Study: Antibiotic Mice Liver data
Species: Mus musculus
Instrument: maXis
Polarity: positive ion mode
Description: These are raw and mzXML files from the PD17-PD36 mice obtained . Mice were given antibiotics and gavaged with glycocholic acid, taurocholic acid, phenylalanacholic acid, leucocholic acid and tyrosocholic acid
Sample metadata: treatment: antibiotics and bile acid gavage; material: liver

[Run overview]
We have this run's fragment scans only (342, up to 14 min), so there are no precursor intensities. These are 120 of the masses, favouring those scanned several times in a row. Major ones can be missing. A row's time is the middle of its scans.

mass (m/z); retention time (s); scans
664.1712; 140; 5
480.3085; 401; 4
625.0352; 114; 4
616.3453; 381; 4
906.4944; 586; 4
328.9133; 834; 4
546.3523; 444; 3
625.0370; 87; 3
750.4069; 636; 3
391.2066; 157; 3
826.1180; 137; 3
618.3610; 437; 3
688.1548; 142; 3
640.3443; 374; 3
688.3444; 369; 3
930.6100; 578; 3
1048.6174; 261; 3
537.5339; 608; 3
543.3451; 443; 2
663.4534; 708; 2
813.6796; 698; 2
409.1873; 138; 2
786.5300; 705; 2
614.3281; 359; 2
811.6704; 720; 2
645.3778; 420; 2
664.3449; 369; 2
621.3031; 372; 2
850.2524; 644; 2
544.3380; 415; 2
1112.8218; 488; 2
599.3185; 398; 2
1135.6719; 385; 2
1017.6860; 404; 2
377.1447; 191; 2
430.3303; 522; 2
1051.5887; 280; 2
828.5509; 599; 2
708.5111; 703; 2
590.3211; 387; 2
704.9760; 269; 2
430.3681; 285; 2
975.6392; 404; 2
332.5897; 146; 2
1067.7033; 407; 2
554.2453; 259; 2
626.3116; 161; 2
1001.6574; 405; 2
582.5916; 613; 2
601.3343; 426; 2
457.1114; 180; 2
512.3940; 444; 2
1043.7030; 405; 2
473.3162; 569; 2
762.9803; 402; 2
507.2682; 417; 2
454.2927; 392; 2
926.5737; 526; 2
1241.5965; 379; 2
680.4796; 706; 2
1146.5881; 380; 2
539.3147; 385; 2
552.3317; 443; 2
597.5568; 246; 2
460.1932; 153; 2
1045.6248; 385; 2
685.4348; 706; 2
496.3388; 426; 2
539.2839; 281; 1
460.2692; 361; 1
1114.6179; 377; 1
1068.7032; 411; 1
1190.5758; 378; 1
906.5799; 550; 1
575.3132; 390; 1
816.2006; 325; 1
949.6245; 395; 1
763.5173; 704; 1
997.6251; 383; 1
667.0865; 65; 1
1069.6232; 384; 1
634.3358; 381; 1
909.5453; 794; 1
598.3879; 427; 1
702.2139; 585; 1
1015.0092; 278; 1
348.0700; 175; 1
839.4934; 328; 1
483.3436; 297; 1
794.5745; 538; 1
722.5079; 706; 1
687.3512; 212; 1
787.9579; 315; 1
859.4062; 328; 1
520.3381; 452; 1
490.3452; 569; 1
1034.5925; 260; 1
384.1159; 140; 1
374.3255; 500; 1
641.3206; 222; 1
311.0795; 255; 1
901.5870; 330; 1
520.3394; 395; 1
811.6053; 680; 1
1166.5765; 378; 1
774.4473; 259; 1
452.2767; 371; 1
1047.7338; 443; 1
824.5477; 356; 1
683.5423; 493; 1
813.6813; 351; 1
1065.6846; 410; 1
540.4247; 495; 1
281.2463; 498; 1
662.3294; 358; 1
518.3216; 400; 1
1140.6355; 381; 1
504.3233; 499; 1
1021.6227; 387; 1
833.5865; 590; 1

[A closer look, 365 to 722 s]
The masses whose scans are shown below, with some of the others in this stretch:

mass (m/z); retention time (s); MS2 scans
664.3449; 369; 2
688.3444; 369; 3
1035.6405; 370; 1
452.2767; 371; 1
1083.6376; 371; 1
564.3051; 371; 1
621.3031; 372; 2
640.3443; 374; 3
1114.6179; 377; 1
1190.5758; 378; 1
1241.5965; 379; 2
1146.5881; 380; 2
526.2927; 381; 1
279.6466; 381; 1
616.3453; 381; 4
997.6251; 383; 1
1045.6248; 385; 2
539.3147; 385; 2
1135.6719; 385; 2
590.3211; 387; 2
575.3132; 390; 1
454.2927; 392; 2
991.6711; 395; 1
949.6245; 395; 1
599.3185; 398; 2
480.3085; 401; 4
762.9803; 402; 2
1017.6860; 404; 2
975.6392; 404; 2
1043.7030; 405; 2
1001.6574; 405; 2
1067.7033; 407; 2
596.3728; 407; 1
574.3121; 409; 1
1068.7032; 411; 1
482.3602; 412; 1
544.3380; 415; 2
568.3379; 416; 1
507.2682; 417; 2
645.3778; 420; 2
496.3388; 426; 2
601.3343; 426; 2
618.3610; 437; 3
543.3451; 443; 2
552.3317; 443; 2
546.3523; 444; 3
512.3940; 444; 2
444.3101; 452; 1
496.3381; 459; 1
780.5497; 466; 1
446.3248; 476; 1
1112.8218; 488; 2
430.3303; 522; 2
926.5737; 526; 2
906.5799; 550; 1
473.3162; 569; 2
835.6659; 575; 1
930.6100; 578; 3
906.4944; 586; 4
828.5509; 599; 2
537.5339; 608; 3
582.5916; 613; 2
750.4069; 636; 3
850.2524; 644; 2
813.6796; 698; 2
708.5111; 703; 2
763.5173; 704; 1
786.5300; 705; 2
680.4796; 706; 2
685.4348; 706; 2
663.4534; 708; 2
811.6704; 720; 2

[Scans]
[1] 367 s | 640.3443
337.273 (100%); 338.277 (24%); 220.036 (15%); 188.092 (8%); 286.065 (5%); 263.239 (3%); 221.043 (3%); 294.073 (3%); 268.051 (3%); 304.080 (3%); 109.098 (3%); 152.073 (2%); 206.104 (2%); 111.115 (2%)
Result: Ion formula C29H55NO12P+; adduct and structure open. Likely class: Glycerophospholipids.

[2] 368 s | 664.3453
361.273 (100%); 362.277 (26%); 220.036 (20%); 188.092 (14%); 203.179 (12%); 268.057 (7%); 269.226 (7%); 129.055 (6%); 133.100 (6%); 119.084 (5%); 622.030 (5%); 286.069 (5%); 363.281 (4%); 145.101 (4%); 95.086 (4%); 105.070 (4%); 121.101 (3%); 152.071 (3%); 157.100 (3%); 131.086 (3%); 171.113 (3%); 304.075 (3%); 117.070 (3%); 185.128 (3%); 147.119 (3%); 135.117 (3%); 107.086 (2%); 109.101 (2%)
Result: Ion C31H55NO12P+, likely [M+H]+ of C31H54NO12P; structure open.
Possible structures for C31H54NO12P [M+H]+ (probability): CCCCCC=CCC=CCC=CCC=CCCCC(=O)OC(CO)COP(=O)(O)OCCNCC1(O)OCC(O)C(O)C1O (in silico) 15%; CCCCCC=CCC=CCC=CCC=CCCCC(=O)OCC(O)COP(=O)(O)OCCNCC1(O)OCC(O)C(O)C1O (in silico) 5%; something else 80%

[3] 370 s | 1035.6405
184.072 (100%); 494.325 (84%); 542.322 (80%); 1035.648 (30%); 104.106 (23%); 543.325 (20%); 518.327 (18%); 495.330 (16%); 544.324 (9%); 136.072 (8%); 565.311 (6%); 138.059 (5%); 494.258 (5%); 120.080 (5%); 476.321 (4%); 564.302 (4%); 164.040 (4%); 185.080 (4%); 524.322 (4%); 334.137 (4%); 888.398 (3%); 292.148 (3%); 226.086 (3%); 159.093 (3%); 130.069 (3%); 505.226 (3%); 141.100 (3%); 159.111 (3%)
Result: Tentatively the lipid LPC 18:3 (C26H48NO7P, [2M+H]+). This ion alone may not settle the call.

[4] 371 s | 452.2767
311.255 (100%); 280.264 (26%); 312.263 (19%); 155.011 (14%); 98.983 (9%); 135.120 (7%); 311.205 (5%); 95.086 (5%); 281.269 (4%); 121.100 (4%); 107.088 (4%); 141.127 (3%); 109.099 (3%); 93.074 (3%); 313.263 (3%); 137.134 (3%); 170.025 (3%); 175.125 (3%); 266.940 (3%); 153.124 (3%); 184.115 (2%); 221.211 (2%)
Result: Ion formula C21H43NO7P+; adduct and structure open. This scan alone may not settle the call.

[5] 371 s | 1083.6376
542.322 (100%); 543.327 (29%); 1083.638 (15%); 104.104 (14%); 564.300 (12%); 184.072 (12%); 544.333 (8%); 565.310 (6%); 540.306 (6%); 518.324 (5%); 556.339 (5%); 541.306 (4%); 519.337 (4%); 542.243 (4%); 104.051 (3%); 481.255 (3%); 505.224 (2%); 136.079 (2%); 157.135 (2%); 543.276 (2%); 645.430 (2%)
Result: Best ion formula, uncertain: C56H97N2O14P2+. Much of the strong signal is not assigned to this ion.

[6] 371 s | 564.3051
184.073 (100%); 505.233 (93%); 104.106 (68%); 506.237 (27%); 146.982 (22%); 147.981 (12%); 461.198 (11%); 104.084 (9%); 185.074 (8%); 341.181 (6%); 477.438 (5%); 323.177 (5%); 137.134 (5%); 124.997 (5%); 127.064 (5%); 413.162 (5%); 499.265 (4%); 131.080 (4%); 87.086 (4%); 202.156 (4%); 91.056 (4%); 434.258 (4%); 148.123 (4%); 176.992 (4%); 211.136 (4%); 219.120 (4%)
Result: Ion formula C28H48NNaO7P+; adduct and structure open. Likely class: Glycerophospholipids. This scan alone may not settle the call.

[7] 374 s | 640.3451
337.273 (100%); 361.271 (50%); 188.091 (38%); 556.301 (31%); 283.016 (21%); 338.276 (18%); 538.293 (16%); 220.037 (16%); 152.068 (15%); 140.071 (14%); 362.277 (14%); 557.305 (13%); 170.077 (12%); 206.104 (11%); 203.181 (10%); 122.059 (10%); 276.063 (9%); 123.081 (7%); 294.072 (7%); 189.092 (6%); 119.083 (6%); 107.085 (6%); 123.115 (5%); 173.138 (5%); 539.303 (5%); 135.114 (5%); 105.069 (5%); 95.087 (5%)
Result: Ion C29H55NO12P+, likely [M+H]+ of C29H54NO12P; structure open. Likely class: Glycerophospholipids.
Possible structures for C29H54NO12P [M+H]+ (probability): CCCCCC=CCC=CCCCCCCCC(=O)OCC(O)COP(=O)(O)OCCNCC1(O)OCC(O)C(O)C1O 44%; CCCCCC=CCC=CCCCCCCCC(=O)OC(CO)COP(=O)(O)OCCNCC1(O)OCC(O)C(O)C1O 27%; Hexosyl LPE 18:2, CCCCCC=CCC=CCCCCCCCC(=O)OC(CO)COP(=O)(O)OCCNC1OC(CO)C(O)C(O)C1O 6%; something else 23%

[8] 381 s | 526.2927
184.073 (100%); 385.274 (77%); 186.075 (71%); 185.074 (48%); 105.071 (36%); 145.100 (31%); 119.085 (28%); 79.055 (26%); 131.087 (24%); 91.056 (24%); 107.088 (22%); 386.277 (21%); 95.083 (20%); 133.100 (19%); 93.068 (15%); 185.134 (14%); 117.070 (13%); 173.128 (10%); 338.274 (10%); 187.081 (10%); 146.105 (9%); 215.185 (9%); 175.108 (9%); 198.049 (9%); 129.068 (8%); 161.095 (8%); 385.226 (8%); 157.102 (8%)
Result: Ion formula C27H45NO7P+; adduct and structure open. Likely class: Glycerophospholipids.

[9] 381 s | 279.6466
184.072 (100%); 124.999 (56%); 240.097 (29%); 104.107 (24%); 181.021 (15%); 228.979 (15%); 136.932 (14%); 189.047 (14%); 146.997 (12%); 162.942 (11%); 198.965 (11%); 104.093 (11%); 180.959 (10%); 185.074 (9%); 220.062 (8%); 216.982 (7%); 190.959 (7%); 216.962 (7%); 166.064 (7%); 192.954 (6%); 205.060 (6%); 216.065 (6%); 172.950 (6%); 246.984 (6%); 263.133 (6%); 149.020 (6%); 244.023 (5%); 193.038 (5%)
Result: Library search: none. No formula scored well.

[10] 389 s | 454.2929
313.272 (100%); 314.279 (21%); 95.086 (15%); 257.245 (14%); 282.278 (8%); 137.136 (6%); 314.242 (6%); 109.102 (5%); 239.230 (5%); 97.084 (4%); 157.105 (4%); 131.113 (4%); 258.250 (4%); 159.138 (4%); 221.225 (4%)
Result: Fragments are those of a lysophosphatidylethanolamine. Mass fits LPE 16:0, C21H44NO7P, as [M+H]+.

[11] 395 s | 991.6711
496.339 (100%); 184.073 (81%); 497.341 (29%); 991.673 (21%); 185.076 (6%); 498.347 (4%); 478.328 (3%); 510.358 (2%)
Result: Ion formula C48H101N2O14P2+; adduct and structure open. Likely class: Glycerophospholipids.

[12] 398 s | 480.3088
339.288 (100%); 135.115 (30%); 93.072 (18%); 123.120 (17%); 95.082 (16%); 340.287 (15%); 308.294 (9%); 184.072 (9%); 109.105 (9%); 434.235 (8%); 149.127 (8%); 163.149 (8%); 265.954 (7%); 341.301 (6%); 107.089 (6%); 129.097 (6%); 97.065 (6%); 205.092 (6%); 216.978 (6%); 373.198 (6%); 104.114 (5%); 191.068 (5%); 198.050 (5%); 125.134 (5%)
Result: Ion formula C23H47NO7P+; adduct and structure open. Likely class: Glycerophospholipids.

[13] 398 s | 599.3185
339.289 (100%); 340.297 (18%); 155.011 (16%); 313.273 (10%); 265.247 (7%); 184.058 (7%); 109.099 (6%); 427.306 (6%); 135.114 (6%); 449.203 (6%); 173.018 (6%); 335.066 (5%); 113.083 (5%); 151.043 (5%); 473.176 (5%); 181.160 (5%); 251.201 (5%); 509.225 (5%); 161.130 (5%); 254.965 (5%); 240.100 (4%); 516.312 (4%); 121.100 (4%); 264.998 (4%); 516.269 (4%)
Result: Ion C27H52O12P+, likely [M+H]+ of C27H51O12P; structure open. Likely class: Glycerophospholipids.

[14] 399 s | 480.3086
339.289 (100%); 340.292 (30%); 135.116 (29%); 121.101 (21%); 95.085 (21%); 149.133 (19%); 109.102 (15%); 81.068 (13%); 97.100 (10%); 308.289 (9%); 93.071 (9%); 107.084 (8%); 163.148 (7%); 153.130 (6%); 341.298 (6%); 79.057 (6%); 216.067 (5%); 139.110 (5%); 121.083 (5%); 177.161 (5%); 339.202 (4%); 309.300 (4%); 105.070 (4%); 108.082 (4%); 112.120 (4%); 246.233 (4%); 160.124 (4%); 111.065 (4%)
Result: LPE 18:1, C23H46NO7P, [M+H]+; lysophosphatidylethanolamine by its class-specific fragments. The chain is known only by its carbons and double bonds.

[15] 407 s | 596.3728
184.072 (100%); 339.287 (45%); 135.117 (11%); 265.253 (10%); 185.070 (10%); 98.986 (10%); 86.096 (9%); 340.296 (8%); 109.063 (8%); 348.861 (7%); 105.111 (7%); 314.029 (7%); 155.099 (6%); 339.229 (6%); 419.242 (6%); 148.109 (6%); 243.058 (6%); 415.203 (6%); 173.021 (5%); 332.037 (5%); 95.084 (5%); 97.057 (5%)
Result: Best ion formula, uncertain: C32H55NO7P+. Likely class: Glycerophospholipids. This scan alone may not settle the call.

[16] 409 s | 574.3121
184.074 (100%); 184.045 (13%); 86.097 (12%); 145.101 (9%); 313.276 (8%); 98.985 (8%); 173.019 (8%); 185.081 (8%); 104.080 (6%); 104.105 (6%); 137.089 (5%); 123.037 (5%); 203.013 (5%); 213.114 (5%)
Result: Best ion formula, uncertain: C28H49NO9P+. This scan alone may not settle the call.

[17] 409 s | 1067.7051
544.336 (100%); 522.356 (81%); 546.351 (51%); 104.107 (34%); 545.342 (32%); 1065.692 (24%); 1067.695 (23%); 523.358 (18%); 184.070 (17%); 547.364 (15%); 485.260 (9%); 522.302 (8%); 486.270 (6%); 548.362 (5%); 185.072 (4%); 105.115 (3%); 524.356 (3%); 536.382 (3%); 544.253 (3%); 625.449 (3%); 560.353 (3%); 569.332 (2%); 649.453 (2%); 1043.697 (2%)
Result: Best ion formula, uncertain: C54H105N2O14P2+. This ion alone may not settle the call. Much of the strong signal is not assigned to this ion.

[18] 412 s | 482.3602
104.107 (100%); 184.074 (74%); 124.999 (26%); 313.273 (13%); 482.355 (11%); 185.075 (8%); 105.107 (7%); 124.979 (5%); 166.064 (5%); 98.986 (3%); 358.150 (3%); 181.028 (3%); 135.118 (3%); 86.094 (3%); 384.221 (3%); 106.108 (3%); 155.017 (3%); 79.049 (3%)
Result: C24H52NO6P, [M+H]+: LPC O-16:0 or an isomer (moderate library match). (ether lysophosphatidylcholine)

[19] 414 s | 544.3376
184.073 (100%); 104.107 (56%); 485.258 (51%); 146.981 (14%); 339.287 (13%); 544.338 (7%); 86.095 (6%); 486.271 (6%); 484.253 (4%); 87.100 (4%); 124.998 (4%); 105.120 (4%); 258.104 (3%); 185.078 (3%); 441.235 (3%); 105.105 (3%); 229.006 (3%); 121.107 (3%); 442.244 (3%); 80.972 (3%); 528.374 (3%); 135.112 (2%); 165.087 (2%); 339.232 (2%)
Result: Ion formula C26H52NNaO7P+; adduct and structure open. Likely class: Glycerophospholipids.

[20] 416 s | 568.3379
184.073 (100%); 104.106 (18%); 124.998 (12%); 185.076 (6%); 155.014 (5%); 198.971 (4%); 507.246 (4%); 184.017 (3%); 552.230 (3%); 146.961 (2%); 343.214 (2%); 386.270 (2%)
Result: Level 3: LPC 22:6 | C30H50NO7P | [M+H]+.

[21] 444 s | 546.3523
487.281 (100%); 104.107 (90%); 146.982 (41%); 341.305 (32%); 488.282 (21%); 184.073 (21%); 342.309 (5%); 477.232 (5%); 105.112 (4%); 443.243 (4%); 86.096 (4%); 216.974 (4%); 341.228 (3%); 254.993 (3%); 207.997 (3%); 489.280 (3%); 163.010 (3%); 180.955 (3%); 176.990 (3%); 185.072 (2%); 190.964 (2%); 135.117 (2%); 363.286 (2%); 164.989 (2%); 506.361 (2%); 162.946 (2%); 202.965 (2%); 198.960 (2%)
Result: C26H54NO7P, [M+Na]+: LPC 18:0 or an isomer (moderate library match). Belongs to lysophosphatidylcholine.

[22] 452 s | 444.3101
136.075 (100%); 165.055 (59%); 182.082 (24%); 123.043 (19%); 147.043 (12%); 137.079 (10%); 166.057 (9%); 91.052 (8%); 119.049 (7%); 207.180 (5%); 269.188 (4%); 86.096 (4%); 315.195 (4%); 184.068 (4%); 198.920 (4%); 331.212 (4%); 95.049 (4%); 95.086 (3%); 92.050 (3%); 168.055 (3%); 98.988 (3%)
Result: C27H41NO4, seen as [M+H]+: FA 18:2 amide of tyrosine. Compound class: N-acyl amide.

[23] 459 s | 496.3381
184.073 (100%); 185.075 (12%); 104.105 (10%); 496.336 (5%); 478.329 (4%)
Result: Ion formula C24H51NO7P+; adduct and structure open. Likely class: Glycerophospholipids.

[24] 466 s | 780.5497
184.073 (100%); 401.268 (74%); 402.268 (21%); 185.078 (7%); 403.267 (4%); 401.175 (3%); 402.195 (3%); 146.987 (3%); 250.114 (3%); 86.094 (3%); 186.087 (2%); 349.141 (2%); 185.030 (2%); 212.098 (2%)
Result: Ion C44H79NO8P+, likely [M+H]+ of C44H78NO8P; structure open. Likely class: Glycerophospholipids.

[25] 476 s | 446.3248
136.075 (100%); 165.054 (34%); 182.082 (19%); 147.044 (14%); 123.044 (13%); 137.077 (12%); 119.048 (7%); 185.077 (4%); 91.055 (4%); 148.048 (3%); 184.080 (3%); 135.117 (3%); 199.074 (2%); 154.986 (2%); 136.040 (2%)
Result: Ion formula C27H44NO4+; adduct and structure open. Likely class: Carboxylic acids and derivatives.

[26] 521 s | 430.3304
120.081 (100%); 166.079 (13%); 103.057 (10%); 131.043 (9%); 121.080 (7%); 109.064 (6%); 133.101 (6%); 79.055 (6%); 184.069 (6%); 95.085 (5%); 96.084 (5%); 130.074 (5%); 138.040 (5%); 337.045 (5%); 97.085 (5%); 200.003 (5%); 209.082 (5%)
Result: Ion formula C27H44NO3+; adduct and structure open.

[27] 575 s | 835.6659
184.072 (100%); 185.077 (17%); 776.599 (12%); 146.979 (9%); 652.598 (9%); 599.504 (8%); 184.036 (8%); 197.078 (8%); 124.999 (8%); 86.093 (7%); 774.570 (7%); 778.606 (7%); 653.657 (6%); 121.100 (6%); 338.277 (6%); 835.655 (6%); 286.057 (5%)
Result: Ion formula C47H93N2NaO6P+; adduct and structure open. Likely class: Sphingolipids.

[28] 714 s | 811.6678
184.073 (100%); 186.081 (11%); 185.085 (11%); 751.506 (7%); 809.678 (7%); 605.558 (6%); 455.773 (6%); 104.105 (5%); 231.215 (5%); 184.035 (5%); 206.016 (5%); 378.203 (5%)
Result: Level 3: SM 42:3;O2 | C47H91N2O6P | [M+H]+.

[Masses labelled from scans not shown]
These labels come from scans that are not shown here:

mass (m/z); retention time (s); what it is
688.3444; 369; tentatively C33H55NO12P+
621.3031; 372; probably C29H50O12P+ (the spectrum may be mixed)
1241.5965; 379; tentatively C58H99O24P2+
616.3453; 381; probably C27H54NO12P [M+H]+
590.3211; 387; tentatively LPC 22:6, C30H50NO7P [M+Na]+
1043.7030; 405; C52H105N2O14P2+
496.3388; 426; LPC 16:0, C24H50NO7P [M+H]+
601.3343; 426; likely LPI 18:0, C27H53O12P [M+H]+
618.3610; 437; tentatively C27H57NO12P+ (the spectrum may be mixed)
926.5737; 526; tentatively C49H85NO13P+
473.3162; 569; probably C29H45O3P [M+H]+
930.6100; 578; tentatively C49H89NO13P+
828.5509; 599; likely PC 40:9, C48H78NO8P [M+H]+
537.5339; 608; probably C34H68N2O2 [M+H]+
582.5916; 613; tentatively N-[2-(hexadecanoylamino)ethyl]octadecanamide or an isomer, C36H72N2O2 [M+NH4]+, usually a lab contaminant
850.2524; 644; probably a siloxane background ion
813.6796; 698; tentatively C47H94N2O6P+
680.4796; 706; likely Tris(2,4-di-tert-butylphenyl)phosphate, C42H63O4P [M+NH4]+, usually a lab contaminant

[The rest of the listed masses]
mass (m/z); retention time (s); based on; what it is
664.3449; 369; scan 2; probably C31H54NO12P [M+H]+
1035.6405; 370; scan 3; tentatively LPC 18:3, C26H48NO7P [2M+H]+
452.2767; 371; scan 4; probably C21H43NO7P+
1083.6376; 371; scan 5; tentatively C56H97N2O14P2+ (the spectrum may be mixed)
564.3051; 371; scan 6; probably C28H48NNaO7P+
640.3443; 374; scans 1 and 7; probably C29H54NO12P [M+H]+
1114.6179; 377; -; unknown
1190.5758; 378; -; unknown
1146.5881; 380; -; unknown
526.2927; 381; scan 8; C27H45NO7P+
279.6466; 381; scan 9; unknown
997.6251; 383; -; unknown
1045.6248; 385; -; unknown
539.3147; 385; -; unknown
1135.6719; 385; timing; probably [2M+H]+ of the molecule that gives 590.3211 (tentatively LPC 22:6)
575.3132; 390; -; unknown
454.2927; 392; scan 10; LPE 16:0, C21H44NO7P [M+H]+
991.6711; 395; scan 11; C48H101N2O14P2+
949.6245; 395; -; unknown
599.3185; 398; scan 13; probably C27H51O12P [M+H]+
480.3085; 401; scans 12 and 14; LPE 18:1, C23H46NO7P [M+H]+
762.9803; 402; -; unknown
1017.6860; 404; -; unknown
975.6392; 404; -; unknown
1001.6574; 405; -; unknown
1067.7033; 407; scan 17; tentatively C54H105N2O14P2+ (the spectrum may be mixed)
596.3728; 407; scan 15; tentatively C32H55NO7P+
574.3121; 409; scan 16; tentatively C28H49NO9P+
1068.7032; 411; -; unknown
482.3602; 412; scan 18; tentatively LPC O-16:0 or an isomer, C24H52NO6P [M+H]+
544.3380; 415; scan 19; C26H52NNaO7P+
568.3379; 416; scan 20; LPC 22:6, C30H50NO7P [M+H]+
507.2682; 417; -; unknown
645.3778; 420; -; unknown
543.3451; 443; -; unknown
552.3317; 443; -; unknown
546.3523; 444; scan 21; tentatively LPC 18:0 or an isomer, C26H54NO7P [M+Na]+
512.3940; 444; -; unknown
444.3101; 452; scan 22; putatively FA 18:2 amide of tyrosine, C27H41NO4 [M+H]+
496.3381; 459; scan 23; C24H51NO7P+
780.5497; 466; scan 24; probably C44H78NO8P [M+H]+
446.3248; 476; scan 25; C27H44NO4+
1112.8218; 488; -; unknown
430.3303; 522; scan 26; C27H44NO3+
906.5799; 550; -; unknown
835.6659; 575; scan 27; C47H93N2NaO6P+
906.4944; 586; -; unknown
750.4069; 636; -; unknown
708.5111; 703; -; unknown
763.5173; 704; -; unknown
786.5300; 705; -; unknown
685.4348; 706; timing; probably [M+Na]+ of the molecule that gives 680.4796 (likely Tris(2,4-di-tert-butylphenyl)phosphate), usually a lab contaminant
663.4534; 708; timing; probably [M+H]+ of the molecule that gives 680.4796 (likely Tris(2,4-di-tert-butylphenyl)phosphate), usually a lab contaminant
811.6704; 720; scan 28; SM 42:3;O2, C47H91N2O6P [M+H]+

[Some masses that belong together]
- At 387 s, 2 masses probably come from one molecule, tentatively LPC 22:6 (C30H50NO7P): 590.3211 [M+Na]+ and 1135.6719 [2M+H]+.
- At 706 s, 3 masses probably come from one molecule, likely Tris(2,4-di-tert-butylphenyl)phosphate (C42H63O4P), usually a lab contaminant: 680.4796 [M+NH4]+, 663.4534 [M+H]+ and 685.4348 [M+Na]+.